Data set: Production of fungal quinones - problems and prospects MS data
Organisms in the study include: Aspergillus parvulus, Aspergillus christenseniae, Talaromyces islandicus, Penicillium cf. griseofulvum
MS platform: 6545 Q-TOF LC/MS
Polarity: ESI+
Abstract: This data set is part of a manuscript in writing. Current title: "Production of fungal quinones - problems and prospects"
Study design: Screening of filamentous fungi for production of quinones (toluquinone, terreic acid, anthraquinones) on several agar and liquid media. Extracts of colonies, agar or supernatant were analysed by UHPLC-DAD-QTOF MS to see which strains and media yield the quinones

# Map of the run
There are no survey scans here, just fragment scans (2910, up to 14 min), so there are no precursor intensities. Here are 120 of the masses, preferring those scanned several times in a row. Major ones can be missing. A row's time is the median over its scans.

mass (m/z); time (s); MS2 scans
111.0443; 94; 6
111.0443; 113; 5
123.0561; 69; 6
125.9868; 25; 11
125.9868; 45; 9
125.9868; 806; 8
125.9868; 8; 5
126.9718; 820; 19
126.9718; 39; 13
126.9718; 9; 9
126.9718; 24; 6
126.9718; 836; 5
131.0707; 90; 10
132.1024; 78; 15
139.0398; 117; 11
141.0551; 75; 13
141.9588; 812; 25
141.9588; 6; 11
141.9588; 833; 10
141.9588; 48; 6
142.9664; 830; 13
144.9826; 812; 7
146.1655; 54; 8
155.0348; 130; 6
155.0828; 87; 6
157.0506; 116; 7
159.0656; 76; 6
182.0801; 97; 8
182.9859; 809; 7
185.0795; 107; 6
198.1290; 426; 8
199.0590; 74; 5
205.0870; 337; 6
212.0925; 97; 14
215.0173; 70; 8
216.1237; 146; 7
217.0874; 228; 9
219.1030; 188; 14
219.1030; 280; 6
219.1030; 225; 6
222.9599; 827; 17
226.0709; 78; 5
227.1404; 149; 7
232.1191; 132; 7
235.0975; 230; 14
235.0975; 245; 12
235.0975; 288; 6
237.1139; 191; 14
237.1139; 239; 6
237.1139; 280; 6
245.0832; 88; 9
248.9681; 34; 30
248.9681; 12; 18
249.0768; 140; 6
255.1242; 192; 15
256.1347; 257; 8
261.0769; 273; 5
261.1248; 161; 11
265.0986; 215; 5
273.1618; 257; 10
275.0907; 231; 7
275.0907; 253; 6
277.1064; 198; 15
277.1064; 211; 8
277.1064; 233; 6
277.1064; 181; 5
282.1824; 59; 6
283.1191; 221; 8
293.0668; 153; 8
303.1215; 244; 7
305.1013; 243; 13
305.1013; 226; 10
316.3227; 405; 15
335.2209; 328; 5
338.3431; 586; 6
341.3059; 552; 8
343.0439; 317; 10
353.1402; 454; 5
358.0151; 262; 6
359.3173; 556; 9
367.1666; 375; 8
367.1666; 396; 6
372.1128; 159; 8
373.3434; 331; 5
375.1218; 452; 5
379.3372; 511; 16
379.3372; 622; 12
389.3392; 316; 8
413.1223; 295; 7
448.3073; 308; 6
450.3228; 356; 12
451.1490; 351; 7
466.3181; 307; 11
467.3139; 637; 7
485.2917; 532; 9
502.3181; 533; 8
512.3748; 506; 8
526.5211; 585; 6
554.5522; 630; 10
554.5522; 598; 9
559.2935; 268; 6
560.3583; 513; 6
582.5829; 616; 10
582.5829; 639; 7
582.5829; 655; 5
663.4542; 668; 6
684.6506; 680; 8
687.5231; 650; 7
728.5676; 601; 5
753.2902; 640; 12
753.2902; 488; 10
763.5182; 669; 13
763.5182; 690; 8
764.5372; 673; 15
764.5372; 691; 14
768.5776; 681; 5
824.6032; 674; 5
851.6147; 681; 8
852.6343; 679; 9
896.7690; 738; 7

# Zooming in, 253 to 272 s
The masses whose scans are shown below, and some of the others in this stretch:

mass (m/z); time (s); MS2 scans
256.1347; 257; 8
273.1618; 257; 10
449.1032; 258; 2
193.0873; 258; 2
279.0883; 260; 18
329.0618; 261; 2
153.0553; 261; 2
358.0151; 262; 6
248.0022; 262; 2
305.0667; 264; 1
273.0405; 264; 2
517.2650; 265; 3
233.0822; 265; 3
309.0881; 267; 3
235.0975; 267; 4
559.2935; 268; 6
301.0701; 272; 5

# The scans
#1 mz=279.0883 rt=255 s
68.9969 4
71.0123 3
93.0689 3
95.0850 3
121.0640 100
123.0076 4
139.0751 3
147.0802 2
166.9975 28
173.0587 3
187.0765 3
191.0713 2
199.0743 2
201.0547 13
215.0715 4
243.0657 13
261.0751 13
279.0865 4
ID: Likely formula C14H14O6 ([M+H]+, ion C14H15O6+). Estimated probability 0.89.
Peak assignments:
  279.0865 = precursor
  261.0751 = C14H13O5+ loss of H2O
  243.0657 = C14H11O4+ loss of 2 H2O
  201.0547 = C12H9O3+ loss of C2H6O3
  121.0640 = C8H9O+ loss of C6H6O5
Candidates for C14H14O6 [M+H]+, with the chance of each:
  CC=CC=CC=CC(O)=C1C(=O)OC(CC(=O)O)C1=O (in silico): 12%
  something else: 88%

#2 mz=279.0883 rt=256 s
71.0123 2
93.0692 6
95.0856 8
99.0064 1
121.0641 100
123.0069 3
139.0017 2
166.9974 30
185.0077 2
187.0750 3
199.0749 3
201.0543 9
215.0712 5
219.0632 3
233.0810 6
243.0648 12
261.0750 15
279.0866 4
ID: Likely formula C14H14O6 ([M+H]+, ion C14H15O6+). Estimated probability 0.90.
Peak assignments:
  279.0866 = precursor
  261.0750 = C14H13O5+ loss of H2O
  243.0648 = C14H11O4+ loss of 2 H2O
  233.0810 = C13H13O4+ loss of CH2O2
  201.0543 = C12H9O3+ loss of C2H6O3
  121.0641 = C8H9O+ loss of C6H6O5
  95.0856 = C7H11+ loss of C7H4O6
  93.0692 = C7H9+ loss of C7H6O6
Candidates for C14H14O6 [M+H]+, with the chance of each:
  CC=CC=CC=CC(O)=C1C(=O)OC(CC(=O)O)C1=O (in silico): 12%
  something else: 88%

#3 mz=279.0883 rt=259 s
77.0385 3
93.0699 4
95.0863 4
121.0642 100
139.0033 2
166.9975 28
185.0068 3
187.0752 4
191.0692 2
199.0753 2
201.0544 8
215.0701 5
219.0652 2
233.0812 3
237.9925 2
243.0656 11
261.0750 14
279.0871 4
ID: Likely formula C14H14O6 ([M+H]+, ion C14H15O6+). Estimated probability 0.90.
Peak assignments:
  279.0871 = precursor
  261.0750 = C14H13O5+ loss of H2O
  243.0656 = C14H11O4+ loss of 2 H2O
  215.0701 = C13H11O3+ loss of CH2O2 + H2O
  201.0544 = C12H9O3+ loss of C2H6O3
  121.0642 = C8H9O+ loss of C6H6O5
Candidates for C14H14O6 [M+H]+, with the chance of each:
  CC=CC=CC=CC(O)=C1C(=O)OC(CC(=O)O)C1=O (in silico): 12%
  something else: 88%

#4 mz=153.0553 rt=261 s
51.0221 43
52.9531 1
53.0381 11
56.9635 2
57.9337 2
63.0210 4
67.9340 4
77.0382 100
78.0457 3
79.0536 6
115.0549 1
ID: Composition C8H9O3+; not identified further. Estimated probability 1.00. Class: Benzene and substituted derivatives.
Peak assignments:
  79.0536 = C6H7+ loss of C2H2O3
  77.0382 = C6H5+ loss of C2H4O3
  53.0381 = C4H5+ loss of C4H4O3
  51.0221 = C4H3+ loss of C4H6O3

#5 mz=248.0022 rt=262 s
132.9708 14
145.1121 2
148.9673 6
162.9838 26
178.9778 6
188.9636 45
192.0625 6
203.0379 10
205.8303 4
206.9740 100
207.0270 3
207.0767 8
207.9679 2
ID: Likely inorganic or metal-containing ion. Estimated probability 0.65.

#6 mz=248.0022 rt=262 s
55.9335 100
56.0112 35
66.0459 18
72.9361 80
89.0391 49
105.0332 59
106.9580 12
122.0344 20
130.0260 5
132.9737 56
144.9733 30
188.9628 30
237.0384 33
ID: Small ions: 89.0391 C7H5+.

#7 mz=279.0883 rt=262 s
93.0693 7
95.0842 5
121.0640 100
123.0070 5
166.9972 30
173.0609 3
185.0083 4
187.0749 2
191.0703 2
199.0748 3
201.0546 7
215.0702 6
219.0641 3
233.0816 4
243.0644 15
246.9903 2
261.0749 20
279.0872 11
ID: Likely formula C14H14O6 ([M+H]+, ion C14H15O6+). Estimated probability 0.90.
Peak assignments:
  279.0872 = precursor
  261.0749 = C14H13O5+ loss of H2O
  243.0644 = C14H11O4+ loss of 2 H2O
  215.0702 = C13H11O3+ loss of CH2O2 + H2O
  201.0546 = C12H9O3+ loss of C2H6O3
  185.0083 = C7H5O6+ loss of C7H10
  121.0640 = C8H9O+ loss of C6H6O5
  95.0842 = C7H11+ loss of C7H4O6
  93.0693 = C7H9+ loss of C7H6O6
Candidates for C14H14O6 [M+H]+, with the chance of each:
  CC=CC=CC=CC(O)=C1C(=O)OC(CC(=O)O)C1=O (in silico): 12%
  something else: 88%

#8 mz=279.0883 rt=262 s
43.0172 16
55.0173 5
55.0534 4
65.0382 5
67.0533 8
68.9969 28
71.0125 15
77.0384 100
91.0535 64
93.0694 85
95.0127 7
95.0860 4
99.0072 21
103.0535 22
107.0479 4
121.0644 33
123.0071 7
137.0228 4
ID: Likely formula C14H14O6 ([M+H]+, ion C14H15O6+). Estimated probability 0.78.
Peak assignments:
  121.0644 = C8H9O+ loss of C6H6O5
  107.0479 = C7H7O+ loss of C7H8O5
  103.0535 = C8H7+ loss of C6H8O6
  99.0072 = C4H3O3+ loss of C10H12O3
  95.0127 = C5H3O2+ loss of C9H12O4
  93.0694 = C7H9+ loss of C7H6O6
  91.0535 = C7H7+ loss of C7H8O6
  77.0384 = C6H5+
  71.0125 = C3H3O2+
  68.9969 = C3HO2+
  67.0533 = C5H7+
  65.0382 = C5H5+
  55.0173 = C3H3O+
  43.0172 = C2H3O+

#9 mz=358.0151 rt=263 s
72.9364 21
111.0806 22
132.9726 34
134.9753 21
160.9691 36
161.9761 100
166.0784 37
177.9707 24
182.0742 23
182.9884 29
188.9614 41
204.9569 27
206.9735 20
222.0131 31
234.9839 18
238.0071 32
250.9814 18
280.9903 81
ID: Small ions: 111.0806 C7H11O+.

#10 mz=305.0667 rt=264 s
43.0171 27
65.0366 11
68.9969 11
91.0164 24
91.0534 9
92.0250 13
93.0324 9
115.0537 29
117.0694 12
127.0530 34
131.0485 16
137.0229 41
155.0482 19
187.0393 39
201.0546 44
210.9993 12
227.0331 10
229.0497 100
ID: Likely formula C15H12O7 ([M+H]+, ion C15H13O7+). Estimated probability 0.98.
Peak assignments:
  229.0497 = C13H9O4+ loss of C2H4O3
  227.0331 = C13H7O4+ loss of C2H6O3
  201.0546 = C12H9O3+ loss of C3H4O4
  187.0393 = C11H7O3+ loss of C4H6O4
  155.0482 = C11H7O+ loss of C4H6O6
  137.0229 = C7H5O3+ loss of C8H8O4
  131.0485 = C9H7O+ loss of C6H6O6
  127.0530 = C10H7+ loss of C5H6O7
  117.0694 = C9H9+ loss of C6H4O7
  115.0537 = C9H7+ loss of C6H6O7
  93.0324 = C6H5O+
  92.0250 = C6H4O+•
  91.0534 = C7H7+
  68.9969 = C3HO2+
  43.0171 = C2H3O+

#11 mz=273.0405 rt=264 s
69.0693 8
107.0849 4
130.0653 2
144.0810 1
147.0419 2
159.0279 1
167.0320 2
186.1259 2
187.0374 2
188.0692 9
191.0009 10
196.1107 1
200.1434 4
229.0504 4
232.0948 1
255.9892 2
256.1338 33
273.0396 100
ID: Ion formula probably C14H9O6+. This scan alone may not settle the call.

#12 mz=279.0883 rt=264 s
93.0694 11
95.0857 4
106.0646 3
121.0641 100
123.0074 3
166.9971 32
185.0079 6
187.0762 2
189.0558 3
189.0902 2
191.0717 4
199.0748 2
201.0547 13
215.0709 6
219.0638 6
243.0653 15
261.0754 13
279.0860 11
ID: Likely formula C14H14O6 ([M+H]+, ion C14H15O6+). Estimated probability 0.90.
Peak assignments:
  279.0860 = precursor
  261.0754 = C14H13O5+ loss of H2O
  243.0653 = C14H11O4+ loss of 2 H2O
  219.0638 = C12H11O4+ loss of C2H4O2
  201.0547 = C12H9O3+ loss of C2H6O3
  185.0079 = C7H5O6+ loss of C7H10
  121.0641 = C8H9O+ loss of C6H6O5
  93.0694 = C7H9+ loss of C7H6O6
Candidates for C14H14O6 [M+H]+, with the chance of each:
  CC=CC=CC=CC(O)=C1C(=O)OC(CC(=O)O)C1=O (in silico): 12%
  something else: 88%

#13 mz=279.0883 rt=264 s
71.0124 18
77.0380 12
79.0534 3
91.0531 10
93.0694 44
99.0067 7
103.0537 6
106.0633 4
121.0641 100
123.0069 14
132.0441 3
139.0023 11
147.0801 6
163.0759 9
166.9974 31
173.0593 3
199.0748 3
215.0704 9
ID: Likely formula C14H14O6 ([M+H]+, ion C14H15O6+). Estimated probability 0.83.
Peak assignments:
  215.0704 = C13H11O3+ loss of CH2O2 + H2O
  147.0801 = C10H11O+ loss of C4H4O5
  121.0641 = C8H9O+ loss of C6H6O5
  103.0537 = C8H7+ loss of C6H8O6
  99.0067 = C4H3O3+ loss of C10H12O3
  93.0694 = C7H9+ loss of C7H6O6
  91.0531 = C7H7+ loss of C7H8O6
  77.0380 = C6H5+
  71.0124 = C3H3O2+

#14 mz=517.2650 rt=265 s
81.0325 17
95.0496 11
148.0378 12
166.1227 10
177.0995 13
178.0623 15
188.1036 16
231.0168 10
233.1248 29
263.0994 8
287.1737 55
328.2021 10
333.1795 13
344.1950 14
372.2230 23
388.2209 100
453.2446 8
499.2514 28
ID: Mass differences fit H2O to 499.2514. Small ions: 166.1227 C10H16NO+, 95.0496 C6H7O+. Ranked ion formulas (unconfirmed): C24H38N4NaO7+, score 0.21.

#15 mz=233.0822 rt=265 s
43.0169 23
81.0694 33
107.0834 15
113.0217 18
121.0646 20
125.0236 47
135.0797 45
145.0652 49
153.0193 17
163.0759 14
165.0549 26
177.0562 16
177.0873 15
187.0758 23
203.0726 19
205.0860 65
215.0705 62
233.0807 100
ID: Composition C13H13O4+; not identified further. Estimated probability 0.95.
Peak assignments:
  233.0807 = precursor
  215.0705 = C13H11O3+ loss of H2O
  205.0860 = C12H13O3+ loss of CO
  165.0549 = C9H9O3+ loss of C4H4O
  145.0652 = C10H9O+ loss of C3H4O3
  135.0797 = C9H11O+ loss of C4H2O3
  125.0236 = C6H5O3+ loss of C7H8O
  121.0646 = C8H9O+ loss of C5H4O3
  81.0694 = C6H9+ loss of C7H4O4
  43.0169 = C2H3O+ loss of C11H10O3

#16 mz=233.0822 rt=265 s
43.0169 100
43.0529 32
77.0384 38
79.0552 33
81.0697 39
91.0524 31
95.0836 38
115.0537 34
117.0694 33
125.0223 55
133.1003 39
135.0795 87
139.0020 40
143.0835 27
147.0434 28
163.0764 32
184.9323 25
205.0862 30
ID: Composition C13H13O4+; not identified further. Estimated probability 0.96.
Peak assignments:
  205.0862 = C12H13O3+ loss of CO
  147.0434 = C9H7O2+ loss of C4H6O2
  135.0795 = C9H11O+ loss of C4H2O3
  133.1003 = C10H13+ loss of C3O4
  125.0223 = C6H5O3+ loss of C7H8O
  117.0694 = C9H9+ loss of C4H4O4
  115.0537 = C9H7+ loss of C4H6O4
  81.0697 = C6H9+ loss of C7H4O4
  77.0384 = C6H5+ loss of C7H8O4
  43.0169 = C2H3O+ loss of C11H10O3

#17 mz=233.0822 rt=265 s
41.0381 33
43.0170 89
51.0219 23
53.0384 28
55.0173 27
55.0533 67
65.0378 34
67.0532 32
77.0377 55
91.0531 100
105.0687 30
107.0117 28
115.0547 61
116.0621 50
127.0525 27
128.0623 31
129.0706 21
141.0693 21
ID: Composition C13H13O4+; not identified further. Estimated probability 0.99.
Peak assignments:
  141.0693 = C11H9+ loss of C2H4O4
  128.0623 = C10H8+•
  116.0621 = C9H8+•
  115.0547 = C9H7+ loss of C4H6O4
  105.0687 = C8H9+ loss of C5H4O4
  91.0531 = C7H7+ loss of C6H6O4
  77.0377 = C6H5+ loss of C7H8O4
  67.0532 = C5H7+ loss of C8H6O4
  65.0378 = C5H5+ loss of C8H8O4
  55.0533 = C4H7+ loss of C9H6O4
  55.0173 = C3H3O+ loss of C10H10O3
  53.0384 = C4H5+ loss of C9H8O4
  51.0219 = C4H3+ loss of C9H10O4
  43.0170 = C2H3O+ loss of C11H10O3
  41.0381 = C3H5+ loss of C10H8O4

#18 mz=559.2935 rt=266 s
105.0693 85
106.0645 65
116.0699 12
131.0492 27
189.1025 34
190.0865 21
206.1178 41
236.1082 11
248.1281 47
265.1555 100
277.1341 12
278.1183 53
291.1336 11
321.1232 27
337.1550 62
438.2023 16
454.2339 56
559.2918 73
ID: Likely formula C32H38N4O5 ([M+H]+, ion C32H39N4O5+). Estimated probability 0.88.
Peak assignments:
  559.2918 = precursor
  438.2023 = C24H28N3O5+ loss of C8H11N
  337.1550 = C20H21N2O3+
  321.1232 = C19H17N2O3+
  291.1336 = C15H19N2O4+
  277.1341 = C18H17N2O+
  265.1555 = C17H19N3+•
  248.1281 = C14H18NO3+
  206.1178 = C12H16NO2+
  190.0865 = C11H12NO2+
  189.1025 = C11H13N2O+
  131.0492 = C9H7O+
  116.0699 = C5H10NO2+
  106.0645 = C7H8N+
  105.0693 = C8H9+
Candidates for C32H38N4O5 [M+H]+, with the chance of each:
  CC(C)C(NC(=O)CC(NC(=O)CC(NC(=O)CC(N)c1ccccc1)c1ccccc1)c1ccccc1)C(=O)O (in silico): 20%
  something else: 80%

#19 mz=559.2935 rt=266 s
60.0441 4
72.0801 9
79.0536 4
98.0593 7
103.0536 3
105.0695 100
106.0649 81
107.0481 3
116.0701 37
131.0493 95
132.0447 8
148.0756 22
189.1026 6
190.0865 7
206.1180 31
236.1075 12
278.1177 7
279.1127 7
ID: Ion formula probably C32H39N4O5+. Estimated probability 0.73.
Peak assignments:
  279.1127 = C17H15N2O2+
  278.1177 = C18H16NO2+
  206.1180 = C12H16NO2+
  190.0865 = C11H12NO2+
  189.1026 = C11H13N2O+
  148.0756 = C9H10NO+
  132.0447 = C8H6NO+
  131.0493 = C9H7O+
  116.0701 = C5H10NO2+
  106.0649 = C7H8N+
  105.0695 = C8H9+
  98.0593 = C5H8NO+
  72.0801 = C4H10N+
  60.0441 = C2H6NO+

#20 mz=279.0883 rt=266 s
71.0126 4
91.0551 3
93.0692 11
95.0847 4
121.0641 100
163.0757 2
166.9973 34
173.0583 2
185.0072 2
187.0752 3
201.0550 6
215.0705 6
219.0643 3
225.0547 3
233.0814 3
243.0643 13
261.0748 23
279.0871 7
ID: Likely formula C14H14O6 ([M+H]+, ion C14H15O6+). Estimated probability 0.90.
Peak assignments:
  279.0871 = precursor
  261.0748 = C14H13O5+ loss of H2O
  243.0643 = C14H11O4+ loss of 2 H2O
  215.0705 = C13H11O3+ loss of CH2O2 + H2O
  201.0550 = C12H9O3+ loss of C2H6O3
  121.0641 = C8H9O+ loss of C6H6O5
  93.0692 = C7H9+ loss of C7H6O6
  71.0126 = C3H3O2+
Candidates for C14H14O6 [M+H]+, with the chance of each:
  CC=CC=CC=CC(O)=C1C(=O)OC(CC(=O)O)C1=O (in silico): 12%
  something else: 88%

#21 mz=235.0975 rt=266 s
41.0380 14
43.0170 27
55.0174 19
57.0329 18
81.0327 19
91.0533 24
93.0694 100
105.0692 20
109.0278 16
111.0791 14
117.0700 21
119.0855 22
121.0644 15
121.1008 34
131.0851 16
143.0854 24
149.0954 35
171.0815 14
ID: Composition C13H15O4+; not identified further. Estimated probability 1.00.
Peak assignments:
  149.0954 = C10H13O+ loss of C3H2O3
  143.0854 = C11H11+ loss of C2H4O4
  131.0851 = C10H11+ loss of C3H4O4
  121.1008 = C9H13+ loss of C4H2O4
  121.0644 = C8H9O+ loss of C5H6O3
  119.0855 = C9H11+ loss of C4H4O4
  117.0700 = C9H9+ loss of C4H6O4
  111.0791 = C7H11O+ loss of C6H4O3
  109.0278 = C6H5O2+ loss of C7H10O2
  105.0692 = C8H9+ loss of C5H6O4
  93.0694 = C7H9+ loss of C6H6O4
  91.0533 = C7H7+ loss of C6H8O4
  81.0327 = C5H5O+ loss of C8H10O3
  57.0329 = C3H5O+ loss of C10H10O3
  55.0174 = C3H3O+ loss of C10H12O3
  43.0170 = C2H3O+ loss of C11H12O3
  41.0380 = C3H5+ loss of C10H10O4

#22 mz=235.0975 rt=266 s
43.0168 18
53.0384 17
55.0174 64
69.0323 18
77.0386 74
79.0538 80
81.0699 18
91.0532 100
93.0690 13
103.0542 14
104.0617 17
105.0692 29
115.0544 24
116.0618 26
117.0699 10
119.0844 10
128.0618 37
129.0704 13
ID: Composition C13H15O4+; not identified further. Estimated probability 1.00.
Peak assignments:
  129.0704 = C10H9+ loss of C3H6O4
  128.0618 = C10H8+•
  119.0844 = C9H11+ loss of C4H4O4
  117.0699 = C9H9+ loss of C4H6O4
  116.0618 = C9H8+•
  115.0544 = C9H7+ loss of C4H8O4
  105.0692 = C8H9+ loss of C5H6O4
  104.0617 = C8H8+•
  103.0542 = C8H7+ loss of C5H8O4
  93.0690 = C7H9+ loss of C6H6O4
  91.0532 = C7H7+ loss of C6H8O4
  81.0699 = C6H9+ loss of C7H6O4
  79.0538 = C6H7+ loss of C7H8O4
  77.0386 = C6H5+ loss of C7H10O4
  69.0323 = C4H5O+ loss of C9H10O3
  55.0174 = C3H3O+ loss of C10H12O3
  53.0384 = C4H5+ loss of C9H10O4
  43.0168 = C2H3O+ loss of C11H12O3

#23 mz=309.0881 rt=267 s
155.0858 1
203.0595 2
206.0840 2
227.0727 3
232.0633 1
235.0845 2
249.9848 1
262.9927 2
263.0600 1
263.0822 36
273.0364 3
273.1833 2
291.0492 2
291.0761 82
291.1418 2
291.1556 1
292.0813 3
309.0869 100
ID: Likely formula C17H12N2O4 ([M+H]+, ion C17H13N2O4+). This scan alone may not settle the call. Estimated probability 0.89.
Peak assignments:
  309.0869 = precursor
  291.0761 = C17H11N2O3+ loss of H2O
Candidates for C17H12N2O4 [M+H]+, with the chance of each:
  Flazin, O=C(O)c1cc2c([nH]c3ccccc32)c(-c2ccc(CO)o2)n1: 38%
  Chaetominedione, O=c1[nH]c(=O)c(-c2ccc(CO)o2)c2[nH]c3ccccc3cc1-2: 7%
  O=C(O)CN1C(=O)c2ccccc2N2C(=O)c3ccccc3C12: 3%
  something else: 52%

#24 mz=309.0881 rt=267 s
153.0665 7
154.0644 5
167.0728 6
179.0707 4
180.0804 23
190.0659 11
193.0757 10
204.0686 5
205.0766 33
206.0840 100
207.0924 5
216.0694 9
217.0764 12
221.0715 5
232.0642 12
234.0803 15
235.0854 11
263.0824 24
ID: Likely formula C17H12N2O4 ([M+H]+, ion C17H13N2O4+). Estimated probability 0.97.
Peak assignments:
  235.0854 = C15H11N2O+ loss of C2H2O3
  217.0764 = C15H9N2+ loss of C2H4O4
  206.0840 = C14H10N2+•
  193.0757 = C13H9N2+ loss of C4H4O4
  180.0804 = C13H10N+ loss of C4H3NO4
  154.0644 = C11H8N+ loss of C6H5NO4
Candidates for C17H12N2O4 [M+H]+, with the chance of each:
  Flazin, O=C(O)c1cc2c([nH]c3ccccc32)c(-c2ccc(CO)o2)n1: 47%
  O=C1c2ccncc2-c2[nH]c(=O)c3cc(CO)c(CO)cc3c21: 8%
  O=C1c2ncccc2-c2[nH]c(=O)c3cc(CO)c(CO)cc3c21: 7%
  O=C1c2cnccc2-c2[nH]c(=O)c3cc(CO)c(CO)cc3c21: 6%
  Cc1c(C(=O)O)cc2n(c1=O)C(O)c1cc3ccccc3nc1-2 (in silico): 3%
  something else: 29%

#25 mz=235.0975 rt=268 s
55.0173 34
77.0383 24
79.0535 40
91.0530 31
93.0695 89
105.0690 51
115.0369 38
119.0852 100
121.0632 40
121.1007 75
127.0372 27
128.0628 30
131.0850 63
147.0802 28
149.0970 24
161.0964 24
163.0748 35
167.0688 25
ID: Likely formula C13H14O4 ([M+H]+, ion C13H15O4+). Estimated probability 0.88.
Peak assignments:
  167.0688 = C9H11O3+ loss of C4H4O
  163.0748 = C10H11O2+ loss of C3H4O2
  161.0964 = C11H13O+ loss of C2H2O3
  147.0802 = C10H11O+ loss of C3H4O3
  131.0850 = C10H11+ loss of C3H4O4
  121.1007 = C9H13+ loss of C4H2O4
  119.0852 = C9H11+ loss of C4H4O4
  105.0690 = C8H9+ loss of C5H6O4
  93.0695 = C7H9+ loss of C6H6O4
  91.0530 = C7H7+ loss of C6H8O4
  79.0535 = C6H7+ loss of C7H8O4
  77.0383 = C6H5+ loss of C7H10O4
  55.0173 = C3H3O+ loss of C10H12O3
Candidates for C13H14O4 [M+H]+, with the chance of each:
  O=C(CO)C1=COC=C(CC2=CC=CCC2)O1: 13%
  Chojalactone C, C=C1COC(=O)C1(O)C(=O)C=CC=CC=CC: 3%
  something else: 84%

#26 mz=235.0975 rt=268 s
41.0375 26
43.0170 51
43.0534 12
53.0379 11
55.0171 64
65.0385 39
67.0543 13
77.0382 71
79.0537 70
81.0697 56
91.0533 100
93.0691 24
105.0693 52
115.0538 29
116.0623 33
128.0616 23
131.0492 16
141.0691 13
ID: Composition C13H15O4+; not identified further. Estimated probability 1.00.
Peak assignments:
  141.0691 = C11H9+ loss of C2H6O4
  131.0492 = C9H7O+ loss of C4H8O3
  128.0616 = C10H8+•
  116.0623 = C9H8+•
  115.0538 = C9H7+ loss of C4H8O4
  105.0693 = C8H9+ loss of C5H6O4
  93.0691 = C7H9+ loss of C6H6O4
  91.0533 = C7H7+ loss of C6H8O4
  81.0697 = C6H9+ loss of C7H6O4
  79.0537 = C6H7+ loss of C7H8O4
  77.0382 = C6H5+ loss of C7H10O4
  67.0543 = C5H7+ loss of C8H8O4
  65.0385 = C5H5+ loss of C8H10O4
  55.0171 = C3H3O+ loss of C10H12O3
  53.0379 = C4H5+ loss of C9H10O4
  43.0534 = C3H7+ loss of C10H8O4
  43.0170 = C2H3O+ loss of C11H12O3
  41.0375 = C3H5+ loss of C10H10O4

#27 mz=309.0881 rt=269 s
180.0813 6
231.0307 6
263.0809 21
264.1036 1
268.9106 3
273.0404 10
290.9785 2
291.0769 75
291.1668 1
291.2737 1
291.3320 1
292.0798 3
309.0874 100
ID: Likely formula C17H12N2O4 ([M+H]+, ion C17H13N2O4+). Estimated probability 0.95.
Peak assignments:
  309.0874 = precursor
  291.0769 = C17H11N2O3+ loss of H2O
  263.0809 = C16H11N2O2+ loss of CH2O2
Candidates for C17H12N2O4 [M+H]+, with the chance of each:
  Flazin, O=C(O)c1cc2c([nH]c3ccccc32)c(-c2ccc(CO)o2)n1: 43%
  Chaetominedione, O=c1[nH]c(=O)c(-c2ccc(CO)o2)c2[nH]c3ccccc3cc1-2: 8%
  O=C(O)CN1C(=O)c2ccccc2N2C(=O)c3ccccc3C12: 4%
  something else: 45%

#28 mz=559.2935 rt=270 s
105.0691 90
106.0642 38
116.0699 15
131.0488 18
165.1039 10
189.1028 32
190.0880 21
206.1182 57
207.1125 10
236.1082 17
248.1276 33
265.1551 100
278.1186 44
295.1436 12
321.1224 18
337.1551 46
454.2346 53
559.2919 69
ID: Likely formula C32H38N4O5 ([M+H]+, ion C32H39N4O5+). Estimated probability 0.88.
Peak assignments:
  559.2919 = precursor
  337.1551 = C20H21N2O3+
  321.1224 = C19H17N2O3+
  295.1436 = C18H19N2O2+
  265.1551 = C14H21N2O3+
  248.1276 = C14H18NO3+
  207.1125 = C11H15N2O2+
  131.0488 = C9H7O+
  116.0699 = C5H10NO2+
  106.0642 = C7H8N+
  105.0691 = C8H9+
Candidates for C32H38N4O5 [M+H]+, with the chance of each:
  CC(C)C(NC(=O)CC(NC(=O)CC(NC(=O)CC(N)c1ccccc1)c1ccccc1)c1ccccc1)C(=O)O (in silico): 20%
  something else: 80%

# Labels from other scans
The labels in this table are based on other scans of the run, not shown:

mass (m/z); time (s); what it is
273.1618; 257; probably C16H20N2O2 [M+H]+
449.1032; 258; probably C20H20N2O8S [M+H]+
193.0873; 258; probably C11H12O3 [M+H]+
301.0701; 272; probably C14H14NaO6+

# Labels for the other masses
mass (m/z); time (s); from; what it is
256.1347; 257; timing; probably [M+H-NH3]+ of the molecule that gives 273.1618 (C16H20N2O2)
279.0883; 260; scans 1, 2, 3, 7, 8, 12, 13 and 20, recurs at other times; probably C14H14O6 [M+H]+ (perhaps background, or a peak's tail)
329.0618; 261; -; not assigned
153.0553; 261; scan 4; C8H9O3+
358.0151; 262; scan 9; not assigned
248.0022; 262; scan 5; probably an inorganic or metal-containing ion
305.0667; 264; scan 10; probably C15H12O7 [M+H]+
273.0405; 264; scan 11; tentatively C14H9O6+
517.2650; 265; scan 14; not assigned
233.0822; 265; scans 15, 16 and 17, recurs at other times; C13H13O4+ (perhaps background, or a peak's tail)
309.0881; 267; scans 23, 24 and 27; probably C17H12N2O4 [M+H]+
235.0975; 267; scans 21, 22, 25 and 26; probably C13H14O4 [M+H]+
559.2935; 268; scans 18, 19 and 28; probably C32H38N4O5 [M+H]+

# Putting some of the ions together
- At 257 s, 2 masses probably come from one molecule, C16H20N2O2: 273.1618 [M+H]+ and 256.1347 [M+H-NH3]+.